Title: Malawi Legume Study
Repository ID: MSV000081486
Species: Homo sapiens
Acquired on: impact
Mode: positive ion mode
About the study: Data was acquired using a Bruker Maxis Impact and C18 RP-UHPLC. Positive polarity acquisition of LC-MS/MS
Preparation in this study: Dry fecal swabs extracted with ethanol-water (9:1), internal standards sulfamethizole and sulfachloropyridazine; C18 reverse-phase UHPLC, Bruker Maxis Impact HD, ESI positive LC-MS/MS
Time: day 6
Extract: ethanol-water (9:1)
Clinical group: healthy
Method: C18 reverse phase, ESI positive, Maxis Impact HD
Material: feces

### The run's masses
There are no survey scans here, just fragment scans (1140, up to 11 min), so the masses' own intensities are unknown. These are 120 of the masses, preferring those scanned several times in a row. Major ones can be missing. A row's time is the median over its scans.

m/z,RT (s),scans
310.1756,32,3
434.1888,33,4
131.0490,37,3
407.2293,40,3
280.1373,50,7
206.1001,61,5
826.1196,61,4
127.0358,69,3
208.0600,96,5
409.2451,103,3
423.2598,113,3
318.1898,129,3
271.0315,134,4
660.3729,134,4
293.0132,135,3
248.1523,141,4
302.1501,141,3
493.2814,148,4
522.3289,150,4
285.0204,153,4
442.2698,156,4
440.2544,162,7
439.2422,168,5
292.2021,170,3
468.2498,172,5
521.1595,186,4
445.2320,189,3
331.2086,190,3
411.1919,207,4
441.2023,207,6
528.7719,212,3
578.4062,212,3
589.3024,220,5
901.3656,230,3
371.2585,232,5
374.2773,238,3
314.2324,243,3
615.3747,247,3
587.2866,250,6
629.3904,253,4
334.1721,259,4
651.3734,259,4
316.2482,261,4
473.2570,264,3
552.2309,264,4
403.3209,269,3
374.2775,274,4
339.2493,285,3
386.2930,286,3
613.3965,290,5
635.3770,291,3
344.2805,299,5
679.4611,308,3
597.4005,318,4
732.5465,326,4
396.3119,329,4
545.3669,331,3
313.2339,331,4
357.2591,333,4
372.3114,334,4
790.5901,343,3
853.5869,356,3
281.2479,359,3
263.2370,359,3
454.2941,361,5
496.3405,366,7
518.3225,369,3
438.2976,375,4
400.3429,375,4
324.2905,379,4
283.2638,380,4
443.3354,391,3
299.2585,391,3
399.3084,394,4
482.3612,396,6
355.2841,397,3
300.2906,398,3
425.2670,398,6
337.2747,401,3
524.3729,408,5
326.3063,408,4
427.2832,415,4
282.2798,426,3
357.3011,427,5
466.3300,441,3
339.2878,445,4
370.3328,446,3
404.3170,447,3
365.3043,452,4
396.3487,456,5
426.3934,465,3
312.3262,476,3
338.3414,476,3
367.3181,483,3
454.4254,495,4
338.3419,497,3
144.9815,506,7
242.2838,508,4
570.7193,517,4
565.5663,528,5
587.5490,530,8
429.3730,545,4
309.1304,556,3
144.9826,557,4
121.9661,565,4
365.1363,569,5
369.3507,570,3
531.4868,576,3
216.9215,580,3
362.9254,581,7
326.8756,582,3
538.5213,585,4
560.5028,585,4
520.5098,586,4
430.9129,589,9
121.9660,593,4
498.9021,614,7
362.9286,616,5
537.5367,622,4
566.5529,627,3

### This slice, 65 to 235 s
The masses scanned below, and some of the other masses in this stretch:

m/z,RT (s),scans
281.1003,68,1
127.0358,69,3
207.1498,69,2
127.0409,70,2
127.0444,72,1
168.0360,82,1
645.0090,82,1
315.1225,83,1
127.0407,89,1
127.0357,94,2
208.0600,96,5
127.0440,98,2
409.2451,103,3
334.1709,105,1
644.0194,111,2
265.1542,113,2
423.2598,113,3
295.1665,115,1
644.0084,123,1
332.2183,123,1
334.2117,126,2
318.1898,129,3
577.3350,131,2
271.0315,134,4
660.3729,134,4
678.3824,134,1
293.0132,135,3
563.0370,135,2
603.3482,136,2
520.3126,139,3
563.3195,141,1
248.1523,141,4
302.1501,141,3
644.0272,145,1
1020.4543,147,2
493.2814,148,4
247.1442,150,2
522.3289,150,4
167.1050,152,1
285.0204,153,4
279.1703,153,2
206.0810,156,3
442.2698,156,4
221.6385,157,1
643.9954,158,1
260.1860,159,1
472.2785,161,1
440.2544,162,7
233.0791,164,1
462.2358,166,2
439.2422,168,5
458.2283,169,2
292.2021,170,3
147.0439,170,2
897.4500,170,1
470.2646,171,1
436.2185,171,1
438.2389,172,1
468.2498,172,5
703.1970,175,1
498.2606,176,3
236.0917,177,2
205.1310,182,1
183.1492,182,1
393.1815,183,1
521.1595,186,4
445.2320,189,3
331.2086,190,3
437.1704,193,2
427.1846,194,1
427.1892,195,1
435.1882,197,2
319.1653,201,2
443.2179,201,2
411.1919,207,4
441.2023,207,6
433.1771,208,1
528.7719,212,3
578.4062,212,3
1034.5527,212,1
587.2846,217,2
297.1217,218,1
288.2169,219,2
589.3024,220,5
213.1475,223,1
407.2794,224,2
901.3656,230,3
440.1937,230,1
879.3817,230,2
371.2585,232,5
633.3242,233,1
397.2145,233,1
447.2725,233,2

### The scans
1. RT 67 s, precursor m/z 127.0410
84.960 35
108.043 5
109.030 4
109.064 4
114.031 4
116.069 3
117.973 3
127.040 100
Likely inorganic or metal-containing ion. This scan alone may not settle the call. Confidence 0.77.

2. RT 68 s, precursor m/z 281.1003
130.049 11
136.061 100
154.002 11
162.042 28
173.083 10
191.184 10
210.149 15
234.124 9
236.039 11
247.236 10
Ion C10H13N6O4+, likely [M+H]+ of C10H12N6O4; structure open. This scan alone may not settle the call. Confidence 0.85.
Candidates for C10H12N6O4 [M+H]+, with the chance of each: 3-hydroxy-2-(7H-purin-6-ylcarbamoylamino)butanoic acid, CC(O)C(NC(=O)Nc1ncnc2nc[nH]c12)C(=O)O 0.12 | other 0.88
Peaks: 136.061 = C4H10NO4+ | 162.042 = C6H4N5O+ | 173.083 = C9H9N4+

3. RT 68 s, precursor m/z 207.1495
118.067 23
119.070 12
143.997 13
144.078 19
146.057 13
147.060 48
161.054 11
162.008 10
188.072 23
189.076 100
Tentative composition C12H19N2O+. Much of the strong signal is not assigned to this ion.

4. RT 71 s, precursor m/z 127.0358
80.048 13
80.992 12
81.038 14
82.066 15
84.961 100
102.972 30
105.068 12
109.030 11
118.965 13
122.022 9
Likely inorganic or metal-containing ion. This scan alone may not settle the call. Confidence 0.75.

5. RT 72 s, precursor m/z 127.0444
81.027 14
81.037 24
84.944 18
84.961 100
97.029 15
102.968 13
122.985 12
Likely inorganic or metal-containing ion. This scan alone may not settle the call. Confidence 0.71.

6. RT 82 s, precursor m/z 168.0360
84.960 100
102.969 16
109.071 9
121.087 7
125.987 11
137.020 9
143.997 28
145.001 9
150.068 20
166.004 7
Likely inorganic or metal-containing ion. Confidence 0.80.

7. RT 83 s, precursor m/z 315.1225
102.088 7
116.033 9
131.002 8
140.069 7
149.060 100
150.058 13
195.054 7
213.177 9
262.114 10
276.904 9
Tentative composition C18H19O5+. Confidence 0.53.
Candidates for C18H18O5 [M+H]+, with the chance of each: Diethylene glycol dibenzoate, O=C(OCCOCCOC(=O)c1ccccc1)c1ccccc1 0.44 | other 0.56
Peaks: 149.060 = C9H9O2+

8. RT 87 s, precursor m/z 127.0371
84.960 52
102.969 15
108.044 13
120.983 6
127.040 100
Likely inorganic or metal-containing ion. Confidence 0.80.

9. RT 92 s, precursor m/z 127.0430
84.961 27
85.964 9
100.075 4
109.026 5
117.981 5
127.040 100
Likely inorganic or metal-containing ion. This scan alone may not settle the call. Confidence 0.74.

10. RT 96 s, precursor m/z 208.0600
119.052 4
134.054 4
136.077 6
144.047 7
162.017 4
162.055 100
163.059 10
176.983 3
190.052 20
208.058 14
Composition C10H10NO4+; not identified further. This scan alone may not settle the call. Confidence 0.93.
Peaks: 162.055 = C9H8NO2+ (CH2O2 lost)

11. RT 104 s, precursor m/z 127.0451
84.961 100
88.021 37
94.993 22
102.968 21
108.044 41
Likely inorganic or metal-containing ion. This scan alone may not settle the call. Confidence 0.66.

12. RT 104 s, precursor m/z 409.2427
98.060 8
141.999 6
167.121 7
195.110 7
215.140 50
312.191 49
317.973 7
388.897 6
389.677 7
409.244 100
Tentative composition C20H33N4O5+. This scan alone may not settle the call.

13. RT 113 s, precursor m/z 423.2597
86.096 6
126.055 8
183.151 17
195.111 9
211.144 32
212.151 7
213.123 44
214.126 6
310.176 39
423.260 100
Ion C21H35N4O5+, likely [M+H]+ of C21H34N4O5; structure open.

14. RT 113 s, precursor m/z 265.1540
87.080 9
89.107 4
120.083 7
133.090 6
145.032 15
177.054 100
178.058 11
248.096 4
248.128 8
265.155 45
Composition C14H21N2O3+; not identified further. This scan alone may not settle the call.

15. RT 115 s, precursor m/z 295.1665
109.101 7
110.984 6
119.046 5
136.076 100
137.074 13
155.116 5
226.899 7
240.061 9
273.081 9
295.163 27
Ion C15H23N2O4+, likely [M+H]+ of C15H22N2O4; structure open. Confidence 0.91. Class: Carboxylic acids and derivatives. This scan alone may not settle the call.
Candidates for C15H22N2O4 [M+H]+, with the chance of each: H-Tyr-Leu-OH, CC(C)CC(NC(=O)C(N)Cc1ccc(O)cc1)C(=O)O 0.18 | H-Tyr-Ile-OH, CCC(C)C(NC(=O)C(N)Cc1ccc(O)cc1)C(=O)O 0.06 | CCCCC(NC(=O)C(N)Cc1ccc(O)cc1)C(=O)O 0.06 | other 0.70
Peaks: 109.101 = C8H13+ | 119.046 = C3H7N2O3+ | 136.076 = C8H10NO+

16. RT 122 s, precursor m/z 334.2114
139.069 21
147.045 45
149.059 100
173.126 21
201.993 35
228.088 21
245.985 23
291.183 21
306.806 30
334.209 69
No confident formula. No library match.

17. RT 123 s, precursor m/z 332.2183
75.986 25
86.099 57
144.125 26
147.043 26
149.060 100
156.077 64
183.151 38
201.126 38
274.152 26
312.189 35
Tentative composition C15H30N3O5+.

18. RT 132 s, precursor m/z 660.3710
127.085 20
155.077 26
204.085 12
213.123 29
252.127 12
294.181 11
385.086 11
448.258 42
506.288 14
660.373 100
Ion C32H50N7O8+, likely [M+H]+ of C32H49N7O8; structure open. Confidence 0.86. Class: Polypeptides. This scan alone may not settle the call.
Candidates for C32H49N7O8 [M+H]+, with the chance of each: CC(C)C(NC(=O)C1CCCN1C(=O)C1CCCN1C(=O)C1CCCN1C(=O)CN)C(=O)N1CCCC1C(=O)N1CCCC1C(=O)O (in silico) 0.12 | other 0.88
Peaks: 213.123 = C8H15N5O2+• | 252.127 = C16H16N2O+• | 448.258 = C22H34N5O5+ | 506.288 = C26H40N3O7+ | 660.373 = C32H50N7O8+ (precursor)

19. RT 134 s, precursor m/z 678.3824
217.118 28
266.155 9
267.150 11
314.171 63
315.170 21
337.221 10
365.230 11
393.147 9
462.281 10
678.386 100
Ion C32H52N7O9+, likely [M+H]+ of C32H51N7O9; structure open. Confidence 0.89. Class: Polypeptides. This scan alone may not settle the call.
Candidates for C32H51N7O9 [M+H]+, with the chance of each: CC(N)C(=O)N1CCCC1C(=O)N1CCCC1C(=O)NC(C(=O)N1CCCC1C(=O)N1CCCC1C(=O)NC(C(=O)O)C(C)O)C(C)C (in silico) 0.16 | other 0.84
Peaks: 266.155 = C18H20NO+ | 267.150 = C17H19N2O+ | 337.221 = C12H29N6O5+ | 678.386 = C32H52N7O9+ (precursor)

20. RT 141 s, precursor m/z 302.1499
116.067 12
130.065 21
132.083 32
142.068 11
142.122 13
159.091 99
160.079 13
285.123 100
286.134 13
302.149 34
Composition C16H20N3O3+; not identified further. This scan alone may not settle the call.

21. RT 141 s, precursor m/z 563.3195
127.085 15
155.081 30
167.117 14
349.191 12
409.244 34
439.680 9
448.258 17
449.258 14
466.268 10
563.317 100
No confident formula. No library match.

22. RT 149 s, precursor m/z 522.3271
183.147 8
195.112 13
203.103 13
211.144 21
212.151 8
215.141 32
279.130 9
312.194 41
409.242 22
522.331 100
Composition C26H44N5O6+; not identified further. This scan alone may not settle the call.

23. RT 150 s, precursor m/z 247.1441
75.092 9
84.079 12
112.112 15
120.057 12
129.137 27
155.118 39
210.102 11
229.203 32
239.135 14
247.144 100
Tentative composition C14H19N2O2+. This scan alone may not settle the call.

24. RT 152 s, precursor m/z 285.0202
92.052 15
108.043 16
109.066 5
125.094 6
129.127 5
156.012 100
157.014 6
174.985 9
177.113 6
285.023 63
[M+H]+ of C10H9ClN4O2S; best candidate, uncertain: Sulfachloropyridazine, Nc1ccc(S(=O)(=O)Nc2ccc(Cl)nn2)cc1. Confidence 0.56. Class: Benzene and substituted derivatives.
Candidates for C10H9ClN4O2S [M+H]+, with the chance of each: Sulfachloropyridazine, Nc1ccc(S(=O)(=O)Nc2ccc(Cl)nn2)cc1 0.56 | Sulfaclozine, Nc1ccc(S(=O)(=O)Nc2cncc(Cl)n2)cc1 0.27 | other 0.17
Peaks: 108.043 = C4H4N4+• | 156.012 = C6H6NO2S+ | 285.023 = C10H10ClN4O2S+ (precursor)

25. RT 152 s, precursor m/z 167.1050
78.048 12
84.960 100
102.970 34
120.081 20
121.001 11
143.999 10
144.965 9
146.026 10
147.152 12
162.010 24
Likely inorganic or metal-containing ion. This scan alone may not settle the call. Confidence 0.75.

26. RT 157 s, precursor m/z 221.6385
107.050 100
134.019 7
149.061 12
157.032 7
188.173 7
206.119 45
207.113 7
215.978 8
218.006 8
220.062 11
No confident formula. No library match.

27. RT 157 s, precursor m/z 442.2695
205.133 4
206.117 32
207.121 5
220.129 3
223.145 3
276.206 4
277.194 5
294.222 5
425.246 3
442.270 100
Ion C25H36N3O4+, likely [M+H]+ of C25H35N3O4; structure open. Confidence 0.87. Class: Phenols.
Candidates for C25H35N3O4 [M+H]+, with the chance of each: NCCCCN(CCCNC(=O)CCc1ccc(O)cc1)C(=O)CCc1ccc(O)cc1 (in silico) 0.11 | O=C(CCc1ccc(O)cc1)NCCCCNCCCNC(=O)CCc1ccc(O)cc1 (in silico) 0.05 | other 0.84
Peaks: 206.117 = C12H16NO2+ | 220.129 = C8H18N3O4+ | 223.145 = C12H19N2O2+ | 294.222 = C21H28N+ | 425.246 = C25H33N2O4+ (NH3 lost) | 442.270 = C25H36N3O4+ (precursor)

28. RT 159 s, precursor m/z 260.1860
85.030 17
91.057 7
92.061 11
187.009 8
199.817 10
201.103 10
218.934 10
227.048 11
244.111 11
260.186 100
Composition C13H26NO4+; not identified further. This scan alone may not settle the call.

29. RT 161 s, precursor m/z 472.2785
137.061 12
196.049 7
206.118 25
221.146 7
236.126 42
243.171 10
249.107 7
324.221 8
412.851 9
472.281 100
Tentative composition C26H38N3O5+. This scan alone may not settle the call.

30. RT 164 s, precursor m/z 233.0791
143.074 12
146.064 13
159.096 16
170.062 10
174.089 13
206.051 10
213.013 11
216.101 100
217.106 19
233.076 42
No confident formula. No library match.

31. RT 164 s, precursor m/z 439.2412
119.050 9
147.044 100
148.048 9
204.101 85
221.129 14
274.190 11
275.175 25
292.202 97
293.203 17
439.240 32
Tentative composition C25H32N3O4+. What was isolated is the M+1 isotope of that ion. Confidence 0.60.

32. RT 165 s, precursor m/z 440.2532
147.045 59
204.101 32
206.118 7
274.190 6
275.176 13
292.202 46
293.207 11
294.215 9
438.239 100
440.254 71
Ion C25H34N3O4+, likely [M+H]+ of C25H33N3O4; structure open.

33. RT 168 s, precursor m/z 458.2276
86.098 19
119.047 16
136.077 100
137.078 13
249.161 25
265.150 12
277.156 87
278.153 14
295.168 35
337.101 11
Tentative composition C24H32N3O6+. Confidence 0.58.
Candidates for C24H31N3O6 [M+H]+, with the chance of each: Tyr-Ile-Tyr, CCC(C)C(NC(=O)C(N)Cc1ccc(O)cc1)C(=O)NC(Cc1ccc(O)cc1)C(=O)O 0.20 | Tyr-Leu-Tyr, CC(C)CC(NC(=O)C(N)Cc1ccc(O)cc1)C(=O)NC(Cc1ccc(O)cc1)C(=O)O 0.12 | Tyr-Tyr-Leu, CC(C)CC(NC(=O)C(Cc1ccc(O)cc1)NC(=O)C(N)Cc1ccc(O)cc1)C(=O)O 0.06 | Leu-Tyr-Tyr, CC(C)CC(N)C(=O)NC(Cc1ccc(O)cc1)C(=O)NC(Cc1ccc(O)cc1)C(=O)O 0.06 | other 0.56
Peaks: 119.047 = C6H5N3+• | 136.077 = C8H10NO+ | 249.161 = C14H21N2O2+ | 277.156 = C15H21N2O3+ | 278.153 = C16H22O4+• | 295.168 = C18H21N3O+•

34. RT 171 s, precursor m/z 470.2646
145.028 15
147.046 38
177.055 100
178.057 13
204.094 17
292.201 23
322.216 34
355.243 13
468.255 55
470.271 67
No confident formula. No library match.

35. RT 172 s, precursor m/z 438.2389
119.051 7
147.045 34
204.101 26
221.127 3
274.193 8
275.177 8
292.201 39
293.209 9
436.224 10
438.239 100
Composition C25H32N3O4+; not identified further. This scan alone may not settle the call.

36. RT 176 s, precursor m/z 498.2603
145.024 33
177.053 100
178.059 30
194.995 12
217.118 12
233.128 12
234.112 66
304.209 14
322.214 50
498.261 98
Composition C27H36N3O6+; not identified further.

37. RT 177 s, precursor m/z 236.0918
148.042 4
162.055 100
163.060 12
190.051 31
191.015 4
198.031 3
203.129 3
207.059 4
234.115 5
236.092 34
Ion C12H14NO4+, likely [M+H]+ of C12H13NO4; structure open. This scan alone may not settle the call. Confidence 0.90.
Peaks: 162.055 = C9H8NO2+ (C3H6O2 lost) | 190.051 = C10H8NO3+ (C2H6O lost) | 236.092 = C12H14NO4+ (precursor)

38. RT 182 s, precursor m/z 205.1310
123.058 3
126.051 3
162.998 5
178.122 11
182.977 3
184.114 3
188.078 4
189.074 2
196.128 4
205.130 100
Neutral losses: HCN to 178.122. No confident formula. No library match.

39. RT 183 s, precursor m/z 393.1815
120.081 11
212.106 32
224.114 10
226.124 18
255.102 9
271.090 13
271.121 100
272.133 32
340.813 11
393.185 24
Tentative composition C23H25N2O4+. Confidence 0.56.
Peaks: 120.081 = C8H10N+ | 212.106 = C11H16O4+• | 226.124 = C15H16NO+ | 255.102 = C16H15O3+ | 271.121 = C16H17NO3+• | 272.133 = C19H16N2+•

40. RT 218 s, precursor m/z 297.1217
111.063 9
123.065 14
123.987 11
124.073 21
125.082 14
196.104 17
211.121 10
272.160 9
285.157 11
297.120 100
Neutral losses: C3H2O3 to 211.121. By mass alone: 125.082 C5H9N4+. No confident formula. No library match.

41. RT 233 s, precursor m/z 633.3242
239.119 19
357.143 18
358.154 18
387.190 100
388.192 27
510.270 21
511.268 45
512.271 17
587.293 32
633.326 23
Composition C32H50NaO11+; not identified further. Another ion of the same compound would help confirm this.

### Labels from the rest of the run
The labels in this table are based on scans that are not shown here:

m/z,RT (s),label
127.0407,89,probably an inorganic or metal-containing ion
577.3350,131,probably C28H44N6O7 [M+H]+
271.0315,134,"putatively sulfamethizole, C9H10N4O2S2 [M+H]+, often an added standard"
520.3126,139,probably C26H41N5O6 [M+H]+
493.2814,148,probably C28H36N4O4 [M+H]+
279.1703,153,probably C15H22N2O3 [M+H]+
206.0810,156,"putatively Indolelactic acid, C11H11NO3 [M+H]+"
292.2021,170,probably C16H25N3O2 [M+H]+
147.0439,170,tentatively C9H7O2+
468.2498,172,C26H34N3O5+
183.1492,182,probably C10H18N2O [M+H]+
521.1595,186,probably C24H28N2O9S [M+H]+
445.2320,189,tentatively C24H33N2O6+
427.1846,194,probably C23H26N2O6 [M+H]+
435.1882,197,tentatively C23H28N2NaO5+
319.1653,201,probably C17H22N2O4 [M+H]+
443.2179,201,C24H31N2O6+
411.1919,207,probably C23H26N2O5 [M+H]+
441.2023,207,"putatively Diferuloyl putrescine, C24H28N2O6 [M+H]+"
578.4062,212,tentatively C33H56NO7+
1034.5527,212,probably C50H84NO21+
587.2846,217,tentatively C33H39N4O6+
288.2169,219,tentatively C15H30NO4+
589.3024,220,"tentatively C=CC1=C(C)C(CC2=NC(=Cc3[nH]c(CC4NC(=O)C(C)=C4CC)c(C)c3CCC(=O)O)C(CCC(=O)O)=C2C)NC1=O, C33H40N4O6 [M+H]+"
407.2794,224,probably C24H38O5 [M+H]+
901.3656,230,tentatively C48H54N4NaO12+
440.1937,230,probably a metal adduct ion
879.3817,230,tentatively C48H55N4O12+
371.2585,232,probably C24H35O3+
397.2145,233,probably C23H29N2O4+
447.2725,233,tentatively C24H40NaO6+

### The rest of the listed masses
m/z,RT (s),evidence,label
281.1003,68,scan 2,probably C10H12N6O4 [M+H]+
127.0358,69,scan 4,probably an inorganic or metal-containing ion
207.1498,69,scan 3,tentatively C12H19N2O+ (the spectrum may be mixed)
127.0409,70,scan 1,probably an inorganic or metal-containing ion
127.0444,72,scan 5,probably an inorganic or metal-containing ion
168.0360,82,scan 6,probably an inorganic or metal-containing ion
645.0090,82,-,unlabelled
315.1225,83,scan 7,tentatively C18H19O5+
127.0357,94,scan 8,probably an inorganic or metal-containing ion
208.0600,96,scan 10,probably C10H10NO4+
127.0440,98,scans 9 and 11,probably an inorganic or metal-containing ion
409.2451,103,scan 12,tentatively C20H33N4O5+
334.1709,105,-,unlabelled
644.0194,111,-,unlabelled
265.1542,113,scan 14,probably C14H21N2O3+
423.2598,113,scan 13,probably C21H34N4O5 [M+H]+
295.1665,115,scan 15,probably C15H22N2O4 [M+H]+
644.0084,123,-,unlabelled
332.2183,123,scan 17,tentatively C15H30N3O5+
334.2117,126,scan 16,unlabelled
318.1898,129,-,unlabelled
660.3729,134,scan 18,probably C32H49N7O8 [M+H]+
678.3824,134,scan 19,probably C32H51N7O9 [M+H]+
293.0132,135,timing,"probably [M+Na]+ of the molecule that gives 271.0315 (putatively sulfamethizole), often an added standard"
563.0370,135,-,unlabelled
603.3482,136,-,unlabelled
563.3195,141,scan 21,unlabelled
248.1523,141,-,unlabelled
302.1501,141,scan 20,probably C16H20N3O3+
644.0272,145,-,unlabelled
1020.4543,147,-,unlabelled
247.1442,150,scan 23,tentatively C14H19N2O2+
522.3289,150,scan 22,probably C26H44N5O6+
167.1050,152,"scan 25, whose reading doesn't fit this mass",unlabelled
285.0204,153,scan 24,"tentatively Sulfachloropyridazine, C10H9ClN4O2S [M+H]+, often an added standard"
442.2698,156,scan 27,probably C25H35N3O4 [M+H]+
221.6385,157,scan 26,unlabelled
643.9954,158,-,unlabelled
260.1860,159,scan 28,probably C13H26NO4+
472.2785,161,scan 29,tentatively C26H38N3O5+
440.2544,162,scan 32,probably C25H33N3O4 [M+H]+
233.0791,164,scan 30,unlabelled
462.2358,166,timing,probably [M+Na]+ of the molecule that gives 440.2544 (C25H33N3O4)
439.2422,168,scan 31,perhaps an isotope peak of C25H32N3O4+
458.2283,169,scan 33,tentatively C24H32N3O6+
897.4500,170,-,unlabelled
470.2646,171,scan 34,unlabelled
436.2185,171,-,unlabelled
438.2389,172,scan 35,probably C25H32N3O4+
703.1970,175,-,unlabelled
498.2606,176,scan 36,probably C27H36N3O6+
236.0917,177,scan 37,probably C12H13NO4 [M+H]+
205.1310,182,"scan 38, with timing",probably [M+Na]+ of the molecule that gives 183.1492 (C10H18N2O)
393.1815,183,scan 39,tentatively C23H25N2O4+
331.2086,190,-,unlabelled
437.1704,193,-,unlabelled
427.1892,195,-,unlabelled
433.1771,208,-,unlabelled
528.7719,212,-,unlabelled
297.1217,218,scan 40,unlabelled
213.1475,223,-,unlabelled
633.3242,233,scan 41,probably C32H50NaO11+

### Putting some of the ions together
- At 134 s, 2 masses probably come from one molecule, putatively sulfamethizole (C9H10N4O2S2), often an added standard: 271.0315 [M+H]+ and 293.0132 [M+Na]+.
- At 162 s, 2 masses probably come from one molecule, C25H33N3O4: 440.2544 [M+H]+ and 462.2358 [M+Na]+.
- At 182 s, 2 masses probably come from one molecule, C10H18N2O: 183.1492 [M+H]+ and 205.1310 [M+Na]+.